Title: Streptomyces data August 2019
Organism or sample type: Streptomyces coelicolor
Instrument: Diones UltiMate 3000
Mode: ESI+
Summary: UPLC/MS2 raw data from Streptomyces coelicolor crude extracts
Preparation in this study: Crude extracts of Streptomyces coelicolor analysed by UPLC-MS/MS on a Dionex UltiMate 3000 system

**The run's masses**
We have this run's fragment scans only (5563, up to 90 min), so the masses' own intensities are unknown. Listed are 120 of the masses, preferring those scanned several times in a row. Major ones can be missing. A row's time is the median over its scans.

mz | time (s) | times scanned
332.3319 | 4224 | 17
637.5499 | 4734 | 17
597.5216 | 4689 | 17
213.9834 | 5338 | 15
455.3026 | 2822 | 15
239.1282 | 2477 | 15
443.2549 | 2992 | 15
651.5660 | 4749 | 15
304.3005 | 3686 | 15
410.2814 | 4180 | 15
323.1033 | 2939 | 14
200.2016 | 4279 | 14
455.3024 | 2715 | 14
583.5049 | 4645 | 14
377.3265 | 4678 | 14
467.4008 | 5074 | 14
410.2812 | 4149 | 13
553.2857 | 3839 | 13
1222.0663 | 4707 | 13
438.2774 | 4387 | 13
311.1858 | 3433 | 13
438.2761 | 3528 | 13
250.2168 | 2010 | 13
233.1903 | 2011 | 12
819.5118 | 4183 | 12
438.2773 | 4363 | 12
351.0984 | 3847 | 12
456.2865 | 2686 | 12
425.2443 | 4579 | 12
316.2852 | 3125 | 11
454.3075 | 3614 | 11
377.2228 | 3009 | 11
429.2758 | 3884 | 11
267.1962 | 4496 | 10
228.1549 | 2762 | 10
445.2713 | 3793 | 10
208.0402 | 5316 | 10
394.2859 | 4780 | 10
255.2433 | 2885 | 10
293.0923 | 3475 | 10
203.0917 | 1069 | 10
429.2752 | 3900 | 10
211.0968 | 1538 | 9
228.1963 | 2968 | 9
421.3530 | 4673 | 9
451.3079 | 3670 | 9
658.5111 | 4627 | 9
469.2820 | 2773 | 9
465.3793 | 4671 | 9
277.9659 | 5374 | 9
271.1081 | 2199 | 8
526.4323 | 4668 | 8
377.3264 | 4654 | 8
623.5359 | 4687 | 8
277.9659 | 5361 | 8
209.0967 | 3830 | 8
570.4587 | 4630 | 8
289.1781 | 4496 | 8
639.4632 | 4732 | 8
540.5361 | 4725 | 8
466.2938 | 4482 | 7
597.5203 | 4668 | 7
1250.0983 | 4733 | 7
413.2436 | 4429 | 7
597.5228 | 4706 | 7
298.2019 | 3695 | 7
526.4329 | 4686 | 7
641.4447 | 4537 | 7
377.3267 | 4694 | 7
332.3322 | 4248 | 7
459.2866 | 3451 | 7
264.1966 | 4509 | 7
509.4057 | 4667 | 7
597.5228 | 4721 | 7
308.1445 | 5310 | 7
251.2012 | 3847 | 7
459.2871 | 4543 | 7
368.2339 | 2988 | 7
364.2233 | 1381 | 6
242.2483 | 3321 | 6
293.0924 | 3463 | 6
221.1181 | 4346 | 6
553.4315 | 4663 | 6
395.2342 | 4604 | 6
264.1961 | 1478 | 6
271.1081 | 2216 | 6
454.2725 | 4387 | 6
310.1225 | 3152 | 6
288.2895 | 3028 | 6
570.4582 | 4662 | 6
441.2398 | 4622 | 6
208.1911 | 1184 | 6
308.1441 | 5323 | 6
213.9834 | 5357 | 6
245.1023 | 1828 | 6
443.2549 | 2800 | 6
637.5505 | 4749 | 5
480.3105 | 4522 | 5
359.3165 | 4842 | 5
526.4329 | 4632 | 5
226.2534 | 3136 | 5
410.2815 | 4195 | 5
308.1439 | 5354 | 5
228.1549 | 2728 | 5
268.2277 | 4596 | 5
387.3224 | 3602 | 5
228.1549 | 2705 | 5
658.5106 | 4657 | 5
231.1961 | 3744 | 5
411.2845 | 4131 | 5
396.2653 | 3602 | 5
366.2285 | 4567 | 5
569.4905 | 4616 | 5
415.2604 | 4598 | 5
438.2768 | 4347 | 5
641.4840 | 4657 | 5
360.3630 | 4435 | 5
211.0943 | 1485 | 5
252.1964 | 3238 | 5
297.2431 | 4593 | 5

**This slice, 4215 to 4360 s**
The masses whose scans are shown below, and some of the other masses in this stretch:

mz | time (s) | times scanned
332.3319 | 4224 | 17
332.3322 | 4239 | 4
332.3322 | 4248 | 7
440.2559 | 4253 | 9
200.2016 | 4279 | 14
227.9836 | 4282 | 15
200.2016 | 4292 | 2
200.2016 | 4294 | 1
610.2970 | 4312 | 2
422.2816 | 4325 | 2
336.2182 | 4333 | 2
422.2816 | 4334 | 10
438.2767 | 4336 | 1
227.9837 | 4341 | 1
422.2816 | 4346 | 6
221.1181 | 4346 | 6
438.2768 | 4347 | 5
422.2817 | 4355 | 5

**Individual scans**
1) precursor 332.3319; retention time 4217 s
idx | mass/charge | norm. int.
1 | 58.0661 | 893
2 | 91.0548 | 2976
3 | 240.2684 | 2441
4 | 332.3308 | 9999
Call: [M]+ of C23H42N: Benzyl-dimethyl-tetradecylammonium, CCCCCCCCCCCCCC[N+](C)(C)Cc1ccccc1, or an isomer much like it. Class: Benzene and substituted derivatives.

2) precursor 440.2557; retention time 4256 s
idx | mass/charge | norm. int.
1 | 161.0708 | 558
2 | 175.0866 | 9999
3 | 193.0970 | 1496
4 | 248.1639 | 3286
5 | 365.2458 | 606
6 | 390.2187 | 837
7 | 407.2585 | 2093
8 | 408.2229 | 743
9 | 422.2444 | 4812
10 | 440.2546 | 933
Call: Level 4: C25H33N3O4 | [M+H]+.

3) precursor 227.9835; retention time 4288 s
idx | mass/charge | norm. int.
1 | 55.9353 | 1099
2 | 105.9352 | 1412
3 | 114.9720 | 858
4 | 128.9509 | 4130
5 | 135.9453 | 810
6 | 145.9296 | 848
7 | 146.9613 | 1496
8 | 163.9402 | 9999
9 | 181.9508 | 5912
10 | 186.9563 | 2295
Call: Likely inorganic or metal-containing ion.

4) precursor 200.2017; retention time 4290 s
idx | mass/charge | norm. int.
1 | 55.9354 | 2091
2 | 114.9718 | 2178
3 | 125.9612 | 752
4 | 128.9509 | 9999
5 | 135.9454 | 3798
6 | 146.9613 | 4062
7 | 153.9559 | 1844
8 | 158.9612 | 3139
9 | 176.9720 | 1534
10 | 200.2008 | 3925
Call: Tentative composition C12H26NO+. Much of the strong signal is not assigned to this ion.

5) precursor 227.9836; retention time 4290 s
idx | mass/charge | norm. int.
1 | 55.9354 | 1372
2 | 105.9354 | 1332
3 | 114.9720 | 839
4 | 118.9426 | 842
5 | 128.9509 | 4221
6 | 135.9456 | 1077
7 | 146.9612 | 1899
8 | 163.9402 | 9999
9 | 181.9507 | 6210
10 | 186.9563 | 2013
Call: Likely inorganic or metal-containing ion.

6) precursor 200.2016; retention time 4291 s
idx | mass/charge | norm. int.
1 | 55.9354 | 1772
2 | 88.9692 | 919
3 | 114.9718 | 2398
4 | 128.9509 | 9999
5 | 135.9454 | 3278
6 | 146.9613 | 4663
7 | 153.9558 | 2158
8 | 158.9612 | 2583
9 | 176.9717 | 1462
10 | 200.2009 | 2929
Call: Tentative composition C12H26NO+. Much of the strong signal is not assigned to this ion.

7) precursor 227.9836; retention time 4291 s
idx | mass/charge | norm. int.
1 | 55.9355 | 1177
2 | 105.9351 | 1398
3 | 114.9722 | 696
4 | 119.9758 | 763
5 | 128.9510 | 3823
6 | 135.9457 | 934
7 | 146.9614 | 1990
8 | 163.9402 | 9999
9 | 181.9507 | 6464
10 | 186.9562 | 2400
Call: Likely inorganic or metal-containing ion.

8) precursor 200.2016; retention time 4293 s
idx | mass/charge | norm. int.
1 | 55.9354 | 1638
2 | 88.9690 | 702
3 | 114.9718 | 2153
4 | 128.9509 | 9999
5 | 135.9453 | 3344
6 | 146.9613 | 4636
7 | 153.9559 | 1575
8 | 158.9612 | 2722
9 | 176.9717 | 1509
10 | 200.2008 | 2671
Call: Tentative composition C12H26NO+. Much of the strong signal is not assigned to this ion.

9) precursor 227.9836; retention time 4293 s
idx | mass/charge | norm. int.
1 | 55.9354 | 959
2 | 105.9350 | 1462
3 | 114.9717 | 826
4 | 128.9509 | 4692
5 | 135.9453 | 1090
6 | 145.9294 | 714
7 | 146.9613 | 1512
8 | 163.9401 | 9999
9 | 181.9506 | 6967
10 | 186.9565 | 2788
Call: Likely inorganic or metal-containing ion.

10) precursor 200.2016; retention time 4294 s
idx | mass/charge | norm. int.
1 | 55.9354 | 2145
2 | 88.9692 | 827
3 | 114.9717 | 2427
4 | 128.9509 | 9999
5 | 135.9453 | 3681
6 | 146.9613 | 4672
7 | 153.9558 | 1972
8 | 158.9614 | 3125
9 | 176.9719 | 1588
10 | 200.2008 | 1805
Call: Tentative composition C12H26NO+. Much of the strong signal is not assigned to this ion.

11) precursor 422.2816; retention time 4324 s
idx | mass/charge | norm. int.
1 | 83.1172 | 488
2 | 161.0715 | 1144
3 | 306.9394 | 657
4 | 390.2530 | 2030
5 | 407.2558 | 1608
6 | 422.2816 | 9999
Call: Tentative composition C26H36N3O2+.
Structure candidates for C26H35N3O2 [M+H]+, most likely first:
- COC(C)(C)c1ccc(N2CCC(Cc3ccccc3N3CCN(C)CC3)C2=O)cc1 (0.13)
- other (0.87)

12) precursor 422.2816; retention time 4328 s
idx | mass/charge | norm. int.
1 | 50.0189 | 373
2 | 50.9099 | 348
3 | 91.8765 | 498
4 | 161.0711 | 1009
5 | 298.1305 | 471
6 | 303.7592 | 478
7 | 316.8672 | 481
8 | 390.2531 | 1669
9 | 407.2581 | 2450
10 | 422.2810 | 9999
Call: Formula candidates: C26H36N3O2+, score 0.21.

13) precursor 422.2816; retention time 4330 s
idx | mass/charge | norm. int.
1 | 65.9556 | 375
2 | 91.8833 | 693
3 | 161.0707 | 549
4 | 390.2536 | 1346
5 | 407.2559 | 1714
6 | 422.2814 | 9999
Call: The ion is C26H36N3O2+. This scan alone may not settle the call.

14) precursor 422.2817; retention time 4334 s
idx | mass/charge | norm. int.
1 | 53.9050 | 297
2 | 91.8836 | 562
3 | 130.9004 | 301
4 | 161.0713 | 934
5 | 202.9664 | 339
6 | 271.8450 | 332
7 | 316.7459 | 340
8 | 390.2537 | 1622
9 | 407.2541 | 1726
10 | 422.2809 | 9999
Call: The ion is C26H36N3O2+. This scan alone may not settle the call.

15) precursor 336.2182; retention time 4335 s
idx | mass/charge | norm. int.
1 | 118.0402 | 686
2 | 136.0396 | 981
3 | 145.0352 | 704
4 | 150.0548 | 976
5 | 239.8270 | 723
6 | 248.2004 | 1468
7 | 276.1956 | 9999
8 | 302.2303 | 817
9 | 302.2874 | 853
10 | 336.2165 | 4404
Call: The ion is C19H30NO4+.

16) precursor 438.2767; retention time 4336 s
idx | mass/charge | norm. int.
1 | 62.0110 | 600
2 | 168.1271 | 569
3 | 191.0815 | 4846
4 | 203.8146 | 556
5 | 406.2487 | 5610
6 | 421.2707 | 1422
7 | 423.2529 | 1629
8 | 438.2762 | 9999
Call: Assigned product ions: 406.2487 C25H32N3O2+, 191.0815 C10H11N2O2+. Tentative composition C26H36N3O3+.
Structure candidates for C26H35N3O3 [M+H]+, most likely first:
- COC(=O)c1ccc2[nH]c(CC3CC(C(C)C)C(CNC(=O)C4CCC4)C=C3C)nc2c1 (0.09)
- COC(=O)CCCCCCCCCCc1ccc(C=C2N=C(c3ccc[nH]3)C=C2OC)[nH]1 (in silico) (0.07)
- other (0.84)

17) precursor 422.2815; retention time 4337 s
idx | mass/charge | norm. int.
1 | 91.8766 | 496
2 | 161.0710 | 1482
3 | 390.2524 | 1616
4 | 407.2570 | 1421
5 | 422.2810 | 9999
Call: The ion is C26H36N3O2+.
Structure candidates for C26H35N3O2 [M+H]+, most likely first:
- COc1cc(-c2ccc[nH]2)[nH]c1C=C1C=CC(CCCCCCCCCCC(C)=O)=N1 (in silico) (0.11)
- other (0.89)

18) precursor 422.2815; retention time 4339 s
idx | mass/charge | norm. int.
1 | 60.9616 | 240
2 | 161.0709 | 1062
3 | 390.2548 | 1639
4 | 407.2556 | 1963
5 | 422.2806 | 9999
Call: The ion is C26H36N3O2+.
Structure candidates for C26H35N3O2 [M+H]+, most likely first:
- COc1cc(-c2ccc[nH]2)[nH]c1C=C1C=CC(CCCCCCCCCCC(C)=O)=N1 (in silico) (0.11)
- other (0.89)

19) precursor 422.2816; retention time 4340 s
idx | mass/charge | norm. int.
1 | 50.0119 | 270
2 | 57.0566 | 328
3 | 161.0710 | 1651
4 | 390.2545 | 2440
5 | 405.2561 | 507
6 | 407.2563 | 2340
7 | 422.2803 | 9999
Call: The ion is C26H36N3O2+.
Structure candidates for C26H35N3O2 [M+H]+, most likely first:
- COc1cc(-c2ccc[nH]2)[nH]c1C=C1C=CC(CCCCCCCCCCC(C)=O)=N1 (in silico) (0.11)
- other (0.89)

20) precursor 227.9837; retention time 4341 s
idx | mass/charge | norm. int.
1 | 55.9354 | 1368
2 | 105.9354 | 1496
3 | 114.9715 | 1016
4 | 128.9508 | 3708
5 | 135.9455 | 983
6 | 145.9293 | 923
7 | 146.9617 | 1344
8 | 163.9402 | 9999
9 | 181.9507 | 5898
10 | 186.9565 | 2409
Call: Likely inorganic or metal-containing ion.

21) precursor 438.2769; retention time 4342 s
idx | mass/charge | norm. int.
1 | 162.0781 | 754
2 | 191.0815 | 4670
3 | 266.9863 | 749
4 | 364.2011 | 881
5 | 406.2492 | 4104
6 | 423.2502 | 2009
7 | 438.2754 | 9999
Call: Tentative composition C26H36N3O3+.
Structure candidates for C26H35N3O3 [M+H]+, most likely first:
- COC(=O)c1ccc2[nH]c(CC3CC(C(C)C)C(CNC(=O)C4CCC4)C=C3C)nc2c1 (0.09)
- COC(=O)CCCCCCCCCCc1ccc(C=C2N=C(c3ccc[nH]3)C=C2OC)[nH]1 (in silico) (0.07)
- other (0.84)

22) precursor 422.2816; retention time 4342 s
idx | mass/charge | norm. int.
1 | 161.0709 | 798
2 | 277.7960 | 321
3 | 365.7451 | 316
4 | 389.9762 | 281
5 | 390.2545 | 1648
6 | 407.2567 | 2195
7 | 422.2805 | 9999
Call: The ion is C26H36N3O2+.
Structure candidates for C26H35N3O2 [M+H]+, most likely first:
- COc1cc(-c2ccc[nH]2)[nH]c1C=C1C=CC(CCCCCCCCCCC(C)=O)=N1 (in silico) (0.11)
- other (0.89)

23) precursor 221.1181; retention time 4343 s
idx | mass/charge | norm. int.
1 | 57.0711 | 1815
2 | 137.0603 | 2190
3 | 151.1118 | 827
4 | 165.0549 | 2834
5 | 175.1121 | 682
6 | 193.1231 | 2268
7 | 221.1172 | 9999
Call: Likely formula C13H16O3 ([M+H]+, ion C13H17O3+).
Structure candidates for C13H16O3 [M+H]+, most likely first:
- 8-methoxy-2,2-dimethyl-3,4-dihydrochromene-6-carbaldehyde, COc1cc(C=O)cc2c1OC(C)(C)CC2 (0.20)
- 7-methoxy-2,2-dimethyl-3,4-dihydrochromene-6-carbaldehyde, COc1cc2c(cc1C=O)CCC(C)(C)O2 (0.04)
- 2-hydroxy-4-methoxy-5-(2-methylbut-3-en-2-yl)benzaldehyde, C=CC(C)(C)c1cc(C=O)c(O)cc1OC (0.03)
- other (0.73)

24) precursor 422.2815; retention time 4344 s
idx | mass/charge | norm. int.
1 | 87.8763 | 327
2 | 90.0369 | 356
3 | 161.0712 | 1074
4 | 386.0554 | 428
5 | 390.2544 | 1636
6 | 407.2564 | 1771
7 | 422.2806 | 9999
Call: The ion is C26H36N3O2+.
Structure candidates for C26H35N3O2 [M+H]+, most likely first:
- COc1cc(-c2ccc[nH]2)[nH]c1C=C1C=CC(CCCCCCCCCCC(C)=O)=N1 (in silico) (0.11)
- other (0.89)

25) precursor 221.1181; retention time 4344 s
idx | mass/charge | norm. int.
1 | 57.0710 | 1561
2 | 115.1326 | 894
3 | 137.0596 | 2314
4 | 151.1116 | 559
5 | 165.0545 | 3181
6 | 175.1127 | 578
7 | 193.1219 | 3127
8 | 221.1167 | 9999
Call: Peaks explained: 193.1219 C12H17O2+, 175.1127 C12H15O+, 165.0545 C9H9O3+, 151.1116 C10H15O+, 137.0596 C8H9O2+, 57.0710 C4H9+. The ion is C13H17O3+.

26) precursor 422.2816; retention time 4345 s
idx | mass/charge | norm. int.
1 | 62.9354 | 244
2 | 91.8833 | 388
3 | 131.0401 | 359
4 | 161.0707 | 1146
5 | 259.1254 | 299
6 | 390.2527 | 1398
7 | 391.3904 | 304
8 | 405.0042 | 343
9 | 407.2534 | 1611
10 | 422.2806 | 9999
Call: The ion is C26H36N3O2+. This scan alone may not settle the call.

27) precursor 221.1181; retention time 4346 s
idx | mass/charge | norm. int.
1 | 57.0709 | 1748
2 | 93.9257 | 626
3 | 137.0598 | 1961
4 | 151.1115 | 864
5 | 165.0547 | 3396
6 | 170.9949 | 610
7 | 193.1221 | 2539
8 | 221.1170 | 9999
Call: Assigned ions: 193.1221 C12H17O2+, 165.0547 C9H9O3+, 137.0598 C8H9O2+, 57.0709 C4H9+. Likely formula C13H16O3 ([M+H]+, ion C13H17O3+).
Structure candidates for C13H16O3 [M+H]+, most likely first:
- 8-methoxy-2,2-dimethyl-3,4-dihydrochromene-6-carbaldehyde, COc1cc(C=O)cc2c1OC(C)(C)CC2 (0.20)
- 7-methoxy-2,2-dimethyl-3,4-dihydrochromene-6-carbaldehyde, COc1cc2c(cc1C=O)CCC(C)(C)O2 (0.04)
- 2-hydroxy-4-methoxy-5-(2-methylbut-3-en-2-yl)benzaldehyde, C=CC(C)(C)c1cc(C=O)c(O)cc1OC (0.03)
- other (0.73)

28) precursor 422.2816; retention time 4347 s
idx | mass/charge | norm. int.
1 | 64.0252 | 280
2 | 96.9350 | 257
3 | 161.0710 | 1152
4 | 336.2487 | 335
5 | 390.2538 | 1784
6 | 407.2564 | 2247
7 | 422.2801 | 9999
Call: Fragments: 390.2538 C25H32N3O+, 161.0710 C9H9N2O+. The ion is C26H36N3O2+.
Structure candidates for C26H35N3O2 [M+H]+, most likely first:
- COc1cc(-c2ccc[nH]2)[nH]c1C=C1C=CC(CCCCCCCCCCC(C)=O)=N1 (in silico) (0.11)
- other (0.89)

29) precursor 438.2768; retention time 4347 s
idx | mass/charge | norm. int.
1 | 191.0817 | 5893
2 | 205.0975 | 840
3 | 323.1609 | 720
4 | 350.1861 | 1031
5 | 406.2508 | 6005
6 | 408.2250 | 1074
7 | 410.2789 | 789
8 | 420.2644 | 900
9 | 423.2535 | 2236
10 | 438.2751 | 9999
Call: Tentative composition C26H36N3O3+.
Structure candidates for C26H35N3O3 [M+H]+, most likely first:
- COC(=O)c1ccc2[nH]c(CC3CC(C(C)C)C(CNC(=O)C4CCC4)C=C3C)nc2c1 (0.09)
- COC(=O)CCCCCCCCCCc1ccc(C=C2N=C(c3ccc[nH]3)C=C2OC)[nH]1 (in silico) (0.07)
- other (0.84)

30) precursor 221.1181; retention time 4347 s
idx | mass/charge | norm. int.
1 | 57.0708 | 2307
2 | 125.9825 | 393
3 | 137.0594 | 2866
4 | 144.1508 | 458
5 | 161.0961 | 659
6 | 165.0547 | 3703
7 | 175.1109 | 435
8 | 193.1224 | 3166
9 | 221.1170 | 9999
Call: The ion is C13H17O3+.

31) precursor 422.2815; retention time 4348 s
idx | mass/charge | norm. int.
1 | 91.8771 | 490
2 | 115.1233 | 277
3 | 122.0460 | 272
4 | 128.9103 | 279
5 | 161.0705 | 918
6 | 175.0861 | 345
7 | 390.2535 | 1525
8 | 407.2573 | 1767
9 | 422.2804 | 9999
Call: Assigned ions: 390.2535 C25H32N3O+, 175.0861 C10H11N2O+, 161.0705 C9H9N2O+, 115.1233 C6H15N2+. The ion is C26H36N3O2+.
Structure candidates for C26H35N3O2 [M+H]+, most likely first:
- COc1cc(-c2ccc[nH]2)[nH]c1C=C1C=CC(CCCCCCCCCCC(C)=O)=N1 (in silico) (0.11)
- other (0.89)

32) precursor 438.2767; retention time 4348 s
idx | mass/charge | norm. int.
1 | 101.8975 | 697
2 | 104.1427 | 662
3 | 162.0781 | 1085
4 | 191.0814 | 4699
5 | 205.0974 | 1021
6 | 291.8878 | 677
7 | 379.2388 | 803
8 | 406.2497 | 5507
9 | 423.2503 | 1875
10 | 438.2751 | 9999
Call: Tentative composition C26H36N3O3+.
Structure candidates for C26H35N3O3 [M+H]+, most likely first:
- COC(=O)c1ccc2[nH]c(CC3CC(C(C)C)C(CNC(=O)C4CCC4)C=C3C)nc2c1 (0.09)
- COC(=O)CCCCCCCCCCc1ccc(C=C2N=C(c3ccc[nH]3)C=C2OC)[nH]1 (in silico) (0.07)
- other (0.84)

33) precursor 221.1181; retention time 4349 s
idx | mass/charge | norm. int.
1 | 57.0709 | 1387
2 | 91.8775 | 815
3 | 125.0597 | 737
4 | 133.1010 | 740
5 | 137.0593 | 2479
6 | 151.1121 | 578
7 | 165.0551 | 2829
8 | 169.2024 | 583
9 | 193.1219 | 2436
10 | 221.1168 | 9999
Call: Assigned ions: 193.1219 C12H17O2+, 165.0551 C9H9O3+, 137.0593 C8H9O2+, 57.0709 C4H9+. Likely formula C13H16O3 ([M+H]+, ion C13H17O3+).
Structure candidates for C13H16O3 [M+H]+, most likely first:
- 8-methoxy-2,2-dimethyl-3,4-dihydrochromene-6-carbaldehyde, COc1cc(C=O)cc2c1OC(C)(C)CC2 (0.20)
- 7-methoxy-2,2-dimethyl-3,4-dihydrochromene-6-carbaldehyde, COc1cc2c(cc1C=O)CCC(C)(C)O2 (0.04)
- 2-hydroxy-4-methoxy-5-(2-methylbut-3-en-2-yl)benzaldehyde, C=CC(C)(C)c1cc(C=O)c(O)cc1OC (0.03)
- other (0.73)

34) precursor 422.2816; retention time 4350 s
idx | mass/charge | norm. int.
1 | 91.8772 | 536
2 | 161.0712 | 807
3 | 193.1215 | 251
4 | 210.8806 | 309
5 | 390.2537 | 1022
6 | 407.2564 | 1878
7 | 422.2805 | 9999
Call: The ion is C26H36N3O2+.
Structure candidates for C26H35N3O2 [M+H]+, most likely first:
- COc1cc(-c2ccc[nH]2)[nH]c1C=C1C=CC(CCCCCCCCCCC(C)=O)=N1 (in silico) (0.11)
- other (0.89)

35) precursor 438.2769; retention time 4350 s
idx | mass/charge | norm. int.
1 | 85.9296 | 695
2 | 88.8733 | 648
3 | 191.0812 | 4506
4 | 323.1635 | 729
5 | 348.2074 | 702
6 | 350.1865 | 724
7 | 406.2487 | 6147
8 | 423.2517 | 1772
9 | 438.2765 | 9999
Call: Assigned product ions: 406.2487 C25H32N3O2+, 350.1865 C21H24N3O2+, 191.0812 C10H11N2O2+. Tentative composition C26H36N3O3+.
Structure candidates for C26H35N3O3 [M+H]+, most likely first:
- COC(=O)c1ccc2[nH]c(CC3CC(C(C)C)C(CNC(=O)C4CCC4)C=C3C)nc2c1 (0.09)
- COC(=O)CCCCCCCCCCc1ccc(C=C2N=C(c3ccc[nH]3)C=C2OC)[nH]1 (in silico) (0.07)
- other (0.84)

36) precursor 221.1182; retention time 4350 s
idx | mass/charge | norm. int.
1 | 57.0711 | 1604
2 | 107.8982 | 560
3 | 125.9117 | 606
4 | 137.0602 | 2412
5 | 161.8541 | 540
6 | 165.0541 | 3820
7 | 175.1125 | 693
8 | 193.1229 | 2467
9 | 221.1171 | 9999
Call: Likely formula C13H16O3 ([M+H]+, ion C13H17O3+).
Structure candidates for C13H16O3 [M+H]+, most likely first:
- 8-methoxy-2,2-dimethyl-3,4-dihydrochromene-6-carbaldehyde, COc1cc(C=O)cc2c1OC(C)(C)CC2 (0.20)
- 7-methoxy-2,2-dimethyl-3,4-dihydrochromene-6-carbaldehyde, COc1cc2c(cc1C=O)CCC(C)(C)O2 (0.04)
- 2-hydroxy-4-methoxy-5-(2-methylbut-3-en-2-yl)benzaldehyde, C=CC(C)(C)c1cc(C=O)c(O)cc1OC (0.03)
- other (0.73)

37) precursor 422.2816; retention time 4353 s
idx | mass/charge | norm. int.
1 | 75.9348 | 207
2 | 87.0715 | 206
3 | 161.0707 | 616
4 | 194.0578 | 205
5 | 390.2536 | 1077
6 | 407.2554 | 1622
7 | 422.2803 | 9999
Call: The ion is C26H36N3O2+.
Structure candidates for C26H35N3O2 [M+H]+, most likely first:
- COc1cc(-c2ccc[nH]2)[nH]c1C=C1C=CC(CCCCCCCCCCC(C)=O)=N1 (in silico) (0.11)
- other (0.89)

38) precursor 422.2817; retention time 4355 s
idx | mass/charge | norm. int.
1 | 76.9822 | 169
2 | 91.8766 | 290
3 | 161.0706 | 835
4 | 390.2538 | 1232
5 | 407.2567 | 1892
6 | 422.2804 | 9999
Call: The ion is C26H36N3O2+.
Structure candidates for C26H35N3O2 [M+H]+, most likely first:
- COc1cc(-c2ccc[nH]2)[nH]c1C=C1C=CC(CCCCCCCCCCC(C)=O)=N1 (in silico) (0.11)
- other (0.89)

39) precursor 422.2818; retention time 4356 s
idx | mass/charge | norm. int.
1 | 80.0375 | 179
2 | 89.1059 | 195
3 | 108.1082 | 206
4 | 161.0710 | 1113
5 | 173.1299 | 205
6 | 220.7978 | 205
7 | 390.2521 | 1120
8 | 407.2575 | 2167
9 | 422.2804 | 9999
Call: The ion is C26H36N3O2+.
Structure candidates for C26H35N3O2 [M+H]+, most likely first:
- COc1cc(-c2ccc[nH]2)[nH]c1C=C1C=CC(CCCCCCCCCCC(C)=O)=N1 (in silico) (0.11)
- other (0.89)

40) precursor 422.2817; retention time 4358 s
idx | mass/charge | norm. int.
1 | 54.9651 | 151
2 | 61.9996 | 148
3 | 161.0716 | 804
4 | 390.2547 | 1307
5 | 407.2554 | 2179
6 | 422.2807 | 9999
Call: The ion is C26H36N3O2+.
Structure candidates for C26H35N3O2 [M+H]+, most likely first:
- COc1cc(-c2ccc[nH]2)[nH]c1C=C1C=CC(CCCCCCCCCCC(C)=O)=N1 (in silico) (0.11)
- other (0.89)

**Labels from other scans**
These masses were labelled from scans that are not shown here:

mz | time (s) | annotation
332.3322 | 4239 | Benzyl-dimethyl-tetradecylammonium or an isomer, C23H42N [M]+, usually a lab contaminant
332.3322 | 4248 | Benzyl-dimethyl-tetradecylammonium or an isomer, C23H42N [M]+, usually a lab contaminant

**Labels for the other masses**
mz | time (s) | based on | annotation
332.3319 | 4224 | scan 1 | Benzyl-dimethyl-tetradecylammonium or an isomer, C23H42N [M]+, usually a lab contaminant
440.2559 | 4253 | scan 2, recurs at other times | probably C25H33N3O4 [M+H]+ (perhaps background, or a peak's tail)
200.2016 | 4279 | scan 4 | tentatively C12H26NO+ (the spectrum may be mixed)
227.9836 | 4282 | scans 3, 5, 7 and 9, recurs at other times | probably an inorganic or metal-containing ion (perhaps background, or a peak's tail)
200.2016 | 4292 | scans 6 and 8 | tentatively C12H26NO+ (the spectrum may be mixed)
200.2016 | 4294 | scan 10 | tentatively C12H26NO+ (the spectrum may be mixed)
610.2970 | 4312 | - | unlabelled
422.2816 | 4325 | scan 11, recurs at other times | tentatively C26H36N3O2+ (perhaps background, or a peak's tail)
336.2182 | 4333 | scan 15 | C19H30NO4+
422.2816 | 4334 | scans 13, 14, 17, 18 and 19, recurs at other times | probably C26H36N3O2+ (perhaps background, or a peak's tail)
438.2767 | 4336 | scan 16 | tentatively C26H36N3O3+
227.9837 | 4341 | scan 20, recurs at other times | probably an inorganic or metal-containing ion (perhaps background, or a peak's tail)
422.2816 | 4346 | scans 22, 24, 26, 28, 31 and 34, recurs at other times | C26H36N3O2+ (perhaps background, or a peak's tail)
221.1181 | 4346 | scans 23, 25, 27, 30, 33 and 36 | probably C13H16O3 [M+H]+
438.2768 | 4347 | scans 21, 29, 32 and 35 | tentatively C26H36N3O3+
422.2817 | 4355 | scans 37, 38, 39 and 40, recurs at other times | C26H36N3O2+ (perhaps background, or a peak's tail)